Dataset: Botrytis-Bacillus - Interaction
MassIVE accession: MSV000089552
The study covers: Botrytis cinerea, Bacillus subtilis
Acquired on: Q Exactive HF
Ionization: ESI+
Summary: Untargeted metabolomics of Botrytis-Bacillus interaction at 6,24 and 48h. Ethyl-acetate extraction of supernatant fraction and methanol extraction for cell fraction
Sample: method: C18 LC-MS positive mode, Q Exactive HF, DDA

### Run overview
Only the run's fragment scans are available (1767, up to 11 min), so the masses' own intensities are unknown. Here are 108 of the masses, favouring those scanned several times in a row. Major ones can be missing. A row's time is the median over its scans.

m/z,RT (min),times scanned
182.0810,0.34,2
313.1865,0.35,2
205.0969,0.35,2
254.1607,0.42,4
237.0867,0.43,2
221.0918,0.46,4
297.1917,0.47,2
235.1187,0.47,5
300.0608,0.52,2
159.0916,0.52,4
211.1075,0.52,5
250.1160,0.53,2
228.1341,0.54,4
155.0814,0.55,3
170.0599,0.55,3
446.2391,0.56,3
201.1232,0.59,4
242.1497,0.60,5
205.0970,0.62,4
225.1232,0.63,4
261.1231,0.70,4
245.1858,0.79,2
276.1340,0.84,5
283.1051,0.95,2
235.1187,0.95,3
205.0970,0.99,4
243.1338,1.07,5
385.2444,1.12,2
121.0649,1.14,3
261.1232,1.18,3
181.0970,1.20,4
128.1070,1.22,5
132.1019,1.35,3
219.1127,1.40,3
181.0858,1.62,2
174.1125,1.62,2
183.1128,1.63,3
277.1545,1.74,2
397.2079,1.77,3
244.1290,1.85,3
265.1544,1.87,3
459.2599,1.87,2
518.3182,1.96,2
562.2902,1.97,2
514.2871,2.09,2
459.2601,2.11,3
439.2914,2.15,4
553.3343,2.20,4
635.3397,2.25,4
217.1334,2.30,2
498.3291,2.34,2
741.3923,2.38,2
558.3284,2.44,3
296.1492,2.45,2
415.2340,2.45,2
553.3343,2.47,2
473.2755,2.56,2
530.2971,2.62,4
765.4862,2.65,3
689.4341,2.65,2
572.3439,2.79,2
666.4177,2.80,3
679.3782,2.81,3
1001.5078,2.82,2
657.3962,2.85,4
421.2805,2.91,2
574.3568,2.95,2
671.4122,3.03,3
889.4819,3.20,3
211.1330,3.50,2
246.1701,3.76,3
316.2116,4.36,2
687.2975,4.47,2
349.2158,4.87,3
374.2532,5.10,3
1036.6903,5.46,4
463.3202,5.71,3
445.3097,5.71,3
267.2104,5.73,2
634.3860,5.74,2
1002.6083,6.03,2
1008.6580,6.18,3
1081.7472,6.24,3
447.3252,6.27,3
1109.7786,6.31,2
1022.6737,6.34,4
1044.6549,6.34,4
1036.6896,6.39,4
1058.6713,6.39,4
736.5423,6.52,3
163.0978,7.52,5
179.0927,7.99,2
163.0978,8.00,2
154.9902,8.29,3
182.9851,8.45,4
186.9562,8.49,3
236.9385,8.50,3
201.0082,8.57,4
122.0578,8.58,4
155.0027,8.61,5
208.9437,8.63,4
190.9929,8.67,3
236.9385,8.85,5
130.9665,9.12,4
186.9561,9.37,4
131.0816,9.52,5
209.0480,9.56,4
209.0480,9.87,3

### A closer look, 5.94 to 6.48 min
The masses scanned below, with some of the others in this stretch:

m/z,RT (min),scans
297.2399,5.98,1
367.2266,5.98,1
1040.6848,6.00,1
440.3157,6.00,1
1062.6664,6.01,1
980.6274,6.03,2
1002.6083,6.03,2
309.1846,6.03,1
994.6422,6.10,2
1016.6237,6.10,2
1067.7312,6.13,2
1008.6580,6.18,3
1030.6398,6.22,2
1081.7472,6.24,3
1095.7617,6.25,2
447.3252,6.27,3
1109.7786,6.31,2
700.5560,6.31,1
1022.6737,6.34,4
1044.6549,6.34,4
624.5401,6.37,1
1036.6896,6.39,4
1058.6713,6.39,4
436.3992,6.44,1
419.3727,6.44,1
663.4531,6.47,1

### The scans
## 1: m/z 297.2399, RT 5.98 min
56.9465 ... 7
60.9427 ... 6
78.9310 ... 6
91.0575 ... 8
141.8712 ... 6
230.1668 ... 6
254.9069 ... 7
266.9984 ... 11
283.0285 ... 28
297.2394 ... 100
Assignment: Likely siloxane background ion. This scan alone may not settle the call. Estimated probability 0.93.

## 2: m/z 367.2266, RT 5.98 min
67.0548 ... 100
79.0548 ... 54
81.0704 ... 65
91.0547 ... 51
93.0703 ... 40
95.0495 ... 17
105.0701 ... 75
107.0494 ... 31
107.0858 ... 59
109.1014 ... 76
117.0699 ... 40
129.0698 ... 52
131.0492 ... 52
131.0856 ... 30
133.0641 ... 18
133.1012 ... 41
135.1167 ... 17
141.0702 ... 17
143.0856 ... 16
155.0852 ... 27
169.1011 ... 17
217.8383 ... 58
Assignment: Composition C24H31O3+; not identified further. Estimated probability 1.00.
Annotated peaks: m/z 169.1011 C13H13+ | m/z 155.0852 C12H11+ | m/z 143.0856 C11H11+ | m/z 141.0702 C11H9+ | m/z 135.1167 C10H15+ | m/z 133.1012 C10H13+ | m/z 133.0641 C9H9O+ | m/z 131.0856 C10H11+ | m/z 131.0492 C9H7O+ | m/z 129.0698 C10H9+ | m/z 117.0699 C9H9+ | m/z 109.1014 C8H13+ | m/z 107.0858 C8H11+ | m/z 107.0494 C7H7O+ | m/z 105.0701 C8H9+ | m/z 95.0495 C6H7O+ | m/z 93.0703 C7H9+ | m/z 91.0547 C7H7+ | m/z 81.0704 C6H9+ | m/z 79.0548 C6H7+ | m/z 67.0548 C5H7+

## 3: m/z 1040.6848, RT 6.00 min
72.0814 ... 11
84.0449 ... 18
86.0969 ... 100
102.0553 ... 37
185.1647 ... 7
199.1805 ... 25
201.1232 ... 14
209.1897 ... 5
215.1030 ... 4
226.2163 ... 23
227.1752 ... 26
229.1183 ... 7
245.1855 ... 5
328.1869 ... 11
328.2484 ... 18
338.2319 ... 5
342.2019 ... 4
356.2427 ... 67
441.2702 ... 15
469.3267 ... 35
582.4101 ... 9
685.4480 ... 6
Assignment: C52H94N7O14+; most likely C52H93N7O14 as [M+H]+. No structure assigned. Estimated probability 0.91. Likely class: Carboxylic acids and derivatives.
Possible structures for C52H93N7O14 [M+H]+ (probability): CC(C)CCCCCCCCC(O)CC(=O)NC(CCC(=O)O)C(=O)NC(CC(C)C)C(=O)NC(CC(C)C)C(=O)NC(C(=O)NC(CC(=O)O)C(=O)NC(CC(C)C)C(=O)NC(CC(C)C)C(=O)O)C(C)C, p=14% | Gageostatin A, CCC(C)CCCCCCCC(O)CC(=O)NC(CCC(=O)O)C(=O)NC(CC(C)C)C(=O)NC(CC(C)C)C(=O)NC(C(=O)NC(CC(=O)O)C(=O)NC(CC(C)C)C(=O)NC(CC(C)C)C(=O)O)C(C)C, p=8% | CCCCCCCCCCCC(O)CC(=O)NC(CCC(=O)O)C(=O)NC(CC(C)C)C(=O)NC(CC(C)C)C(=O)NC(C(=O)NC(CC(=O)O)C(=O)NC(CC(C)C)C(=O)NC(CC(C)C)C(=O)O)C(C)C, p=7% | other, p=71%
Annotated peaks: m/z 469.3267 C25H45N2O6+ | m/z 356.2427 C19H34NO5+ | m/z 342.2019 C16H28N3O5+ | m/z 328.2484 C18H34NO4+ | m/z 328.1869 C15H26N3O5+ | m/z 245.1855 C12H25N2O3+ | m/z 229.1183 C10H17N2O4+ | m/z 227.1752 C12H23N2O2+ | m/z 226.2163 C14H28NO+ | m/z 209.1897 C14H25O+ | m/z 201.1232 C9H17N2O3+ | m/z 199.1805 C11H23N2O+ | m/z 185.1647 C10H21N2O+ | m/z 102.0553 C4H8NO2+ | m/z 86.0969 C5H12N+ | m/z 84.0449 C4H6NO+ | m/z 72.0814 C4H10N+

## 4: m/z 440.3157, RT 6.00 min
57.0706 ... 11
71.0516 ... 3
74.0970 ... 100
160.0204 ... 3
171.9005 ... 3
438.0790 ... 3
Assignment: Composition C28H42NO3+; not identified further. Estimated probability 0.95.
Annotated peaks: m/z 74.0970 C4H12N+ | m/z 57.0706 C4H9+

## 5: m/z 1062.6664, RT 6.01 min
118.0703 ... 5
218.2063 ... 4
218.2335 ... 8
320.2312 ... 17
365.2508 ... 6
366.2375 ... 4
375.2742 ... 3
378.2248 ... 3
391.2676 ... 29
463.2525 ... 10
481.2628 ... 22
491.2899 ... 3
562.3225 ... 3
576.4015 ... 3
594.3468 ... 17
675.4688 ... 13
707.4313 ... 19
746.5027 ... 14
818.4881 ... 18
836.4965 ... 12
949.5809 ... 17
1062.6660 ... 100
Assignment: Elutes with scan 3, and the two masses fit one molecule, C52H93N7O14, as [M+H]+ there and [M+Na]+ here. Tentatively CC(C)CCCCCCCCC(O)CC(=O)NC(CCC(=O)O)C(=O)NC(CC(C)C)C(=O)NC(CC(C)C)C(=O)NC(C(=O)NC(CC(=O)O)C(=O)NC(CC(C)C)C(=O)NC(CC(C)C)C(=O)O)C(C)C or a related isomer (C52H93N7O14, [M+Na]+). Estimated probability 0.51. Likely class: Carboxylic acids and derivatives.
Annotated peaks: m/z 1062.6660 C52H93N7NaO14+ precursor | m/z 365.2508 C14H33N6O5+ | m/z 320.2312 C16H31N3NaO2+ | m/z 218.2335 C10H28N5+

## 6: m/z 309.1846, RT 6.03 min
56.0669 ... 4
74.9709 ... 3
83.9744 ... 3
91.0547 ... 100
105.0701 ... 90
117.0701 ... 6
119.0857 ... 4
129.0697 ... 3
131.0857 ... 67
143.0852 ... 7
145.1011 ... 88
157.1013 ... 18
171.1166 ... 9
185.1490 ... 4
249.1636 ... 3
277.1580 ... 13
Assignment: Composition C21H25O2+; not identified further. Estimated probability 1.00.
Annotated peaks: m/z 277.1580 C20H21O+ | m/z 171.1166 C13H15+ | m/z 157.1013 C12H13+ | m/z 145.1011 C11H13+ | m/z 143.0852 C11H11+ | m/z 131.0857 C10H11+ | m/z 119.0857 C9H11+ | m/z 117.0701 C9H9+ | m/z 105.0701 C8H9+ | m/z 91.0547 C7H7+

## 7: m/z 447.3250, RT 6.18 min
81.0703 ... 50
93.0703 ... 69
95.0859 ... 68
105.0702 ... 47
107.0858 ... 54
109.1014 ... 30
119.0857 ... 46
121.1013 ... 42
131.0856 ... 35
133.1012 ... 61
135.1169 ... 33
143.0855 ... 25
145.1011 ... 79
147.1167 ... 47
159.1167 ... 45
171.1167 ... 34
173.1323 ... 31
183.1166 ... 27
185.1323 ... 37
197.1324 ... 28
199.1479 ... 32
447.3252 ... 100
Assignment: Precursor ion composition C31H43O2+; no structure assigned.
Annotated peaks: m/z 447.3252 C31H43O2+ precursor | m/z 199.1479 C15H19+ | m/z 197.1324 C15H17+ | m/z 185.1323 C14H17+ | m/z 183.1166 C14H15+ | m/z 173.1323 C13H17+ | m/z 171.1167 C13H15+ | m/z 159.1167 C12H15+ | m/z 147.1167 C11H15+ | m/z 145.1011 C11H13+ | m/z 143.0855 C11H11+ | m/z 135.1169 C10H15+ | m/z 133.1012 C10H13+ | m/z 131.0856 C10H11+ | m/z 121.1013 C9H13+ | m/z 119.0857 C9H11+ | m/z 109.1014 C8H13+ | m/z 107.0858 C8H11+ | m/z 105.0702 C8H9+ | m/z 95.0859 C7H11+ | m/z 93.0703 C7H9+ | m/z 81.0703 C6H9+

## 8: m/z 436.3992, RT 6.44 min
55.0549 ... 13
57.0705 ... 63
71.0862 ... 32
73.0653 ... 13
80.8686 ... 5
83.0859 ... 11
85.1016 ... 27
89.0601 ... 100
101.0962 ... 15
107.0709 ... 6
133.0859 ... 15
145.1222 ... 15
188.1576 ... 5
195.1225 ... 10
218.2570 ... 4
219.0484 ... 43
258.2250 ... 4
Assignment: Tentatively 1-[2-[2-[2-(2-butoxyethoxy)ethoxy]ethoxy]ethoxy]dodecane, CCCCCCCCCCCCOCCOCCOCCOCCOCCCC or a related isomer (C24H50O5, [M+NH4]+). Estimated probability 0.63. Likely class: Organooxygen compounds.
Annotated peaks: m/z 195.1225 C8H19O5+ | m/z 145.1222 C8H17O2+ | m/z 107.0709 C4H11O3+ | m/z 101.0962 C6H13O+ | m/z 85.1016 C6H13+ | m/z 83.0859 C6H11+ | m/z 73.0653 C4H9O+ | m/z 71.0862 C5H11+ | m/z 57.0705 C4H9+ | m/z 55.0549 C4H7+

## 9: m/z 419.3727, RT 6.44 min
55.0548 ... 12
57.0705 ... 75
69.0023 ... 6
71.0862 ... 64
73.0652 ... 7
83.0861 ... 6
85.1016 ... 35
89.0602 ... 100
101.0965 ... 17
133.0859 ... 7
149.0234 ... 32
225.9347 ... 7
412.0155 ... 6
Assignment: Appears at about the same time as scan 8, and together they fit one molecule, C24H50O5, as [M+NH4]+ there and [M+H]+ here. The ion is then C24H51O5+.
Possible structures for C24H50O5 [M+H]+ (probability): 2-[2-[2-(2-hexadecoxyethoxy)ethoxy]ethoxy]ethanol, CCCCCCCCCCCCCCCCOCCOCCOCCOCCO, p=49% | other, p=51%
Annotated peaks: m/z 101.0965 C6H13O+ | m/z 85.1016 C6H13+ | m/z 83.0861 C6H11+ | m/z 73.0652 C4H9O+ | m/z 71.0862 C5H11+ | m/z 57.0705 C4H9+ | m/z 55.0548 C4H7+

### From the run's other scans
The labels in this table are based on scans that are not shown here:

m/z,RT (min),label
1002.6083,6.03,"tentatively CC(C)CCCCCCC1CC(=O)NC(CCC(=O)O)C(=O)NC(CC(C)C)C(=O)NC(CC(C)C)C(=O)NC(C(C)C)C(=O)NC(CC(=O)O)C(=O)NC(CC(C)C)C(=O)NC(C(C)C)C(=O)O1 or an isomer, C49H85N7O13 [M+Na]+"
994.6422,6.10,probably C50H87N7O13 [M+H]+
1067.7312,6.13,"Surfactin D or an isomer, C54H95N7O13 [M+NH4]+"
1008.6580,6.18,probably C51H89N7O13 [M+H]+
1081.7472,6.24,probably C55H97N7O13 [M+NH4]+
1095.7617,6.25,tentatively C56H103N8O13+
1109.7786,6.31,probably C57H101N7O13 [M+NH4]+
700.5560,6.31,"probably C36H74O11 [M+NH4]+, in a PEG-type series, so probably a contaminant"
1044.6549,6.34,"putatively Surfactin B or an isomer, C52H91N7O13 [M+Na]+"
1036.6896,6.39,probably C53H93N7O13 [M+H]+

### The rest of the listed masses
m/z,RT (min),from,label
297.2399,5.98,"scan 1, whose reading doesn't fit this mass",not assigned
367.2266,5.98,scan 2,C24H31O3+
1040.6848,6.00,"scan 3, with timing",probably [M+H]+ of the molecule that gives 1062.6664 (C52H93N7O14)
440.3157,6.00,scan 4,C28H42NO3+
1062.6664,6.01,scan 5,"tentatively CC(C)CCCCCCCCC(O)CC(=O)NC(CCC(=O)O)C(=O)NC(CC(C)C)C(=O)NC(CC(C)C)C(=O)NC(C(=O)NC(CC(=O)O)C(=O)NC(CC(C)C)C(=O)NC(CC(C)C)C(=O)O)C(C)C or an isomer, C52H93N7O14 [M+Na]+"
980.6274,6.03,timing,probably [M+H]+ of the molecule that gives 1002.6083 (C49H85N7O13)
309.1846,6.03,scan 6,C21H25O2+
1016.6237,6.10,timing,probably [M+Na]+ of the molecule that gives 994.6422 (C50H87N7O13)
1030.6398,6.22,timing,probably [M+Na]+ of the molecule that gives 1008.6580 (C51H89N7O13)
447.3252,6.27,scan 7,C31H43O2+
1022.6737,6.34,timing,probably [M+H]+ of the molecule that gives 1044.6549 (putatively Surfactin B or an isomer)
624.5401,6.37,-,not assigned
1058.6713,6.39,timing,probably [M+Na]+ of the molecule that gives 1036.6896 (C53H93N7O13)
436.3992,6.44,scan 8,"tentatively 1-[2-[2-[2-(2-butoxyethoxy)ethoxy]ethoxy]ethoxy]dodecane or an isomer, C24H50O5 [M+NH4]+, usually a lab contaminant"
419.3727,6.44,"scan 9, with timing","probably [M+H]+ of the molecule that gives 436.3992 (C24H50O5), usually a lab contaminant"
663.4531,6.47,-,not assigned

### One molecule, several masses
- At 6.01 min, 2 masses probably come from one molecule, tentatively CC(C)CCCCCCCCC(O)CC(=O)NC(CCC(=O)O)C(=O)NC(CC(C)C)C(=O)NC(CC(C)C)C(=O)NC(C(=O)NC(CC(=O)O)C(=O)NC(CC(C)C)C(=O)NC(CC(C)C)C(=O)O)C(C)C or an isomer (C52H93N7O14): 1062.6664 [M+Na]+ and 1040.6848 [M+H]+.
- At 6.03 min, 2 masses probably come from one molecule, tentatively CC(C)CCCCCCC1CC(=O)NC(CCC(=O)O)C(=O)NC(CC(C)C)C(=O)NC(CC(C)C)C(=O)NC(C(C)C)C(=O)NC(CC(=O)O)C(=O)NC(CC(C)C)C(=O)NC(C(C)C)C(=O)O1 or an isomer (C49H85N7O13): 1002.6083 [M+Na]+ and 980.6274 [M+H]+.
- At 6.10 min, 2 masses probably come from one molecule, C50H87N7O13: 994.6422 [M+H]+ and 1016.6237 [M+Na]+.
- At 6.18 min, 2 masses probably come from one molecule, C51H89N7O13: 1008.6580 [M+H]+ and 1030.6398 [M+Na]+.
- At 6.34 min, 2 masses probably come from one molecule, putatively Surfactin B or an isomer (C52H91N7O13): 1044.6549 [M+Na]+ and 1022.6737 [M+H]+.
- At 6.39 min, 2 masses probably come from one molecule, C53H93N7O13: 1036.6896 [M+H]+ and 1058.6713 [M+Na]+.
- At 6.44 min, 2 masses probably come from one molecule, tentatively 1-[2-[2-[2-(2-butoxyethoxy)ethoxy]ethoxy]ethoxy]dodecane or an isomer (C24H50O5), usually a lab contaminant: 436.3992 [M+NH4]+ and 419.3727 [M+H]+.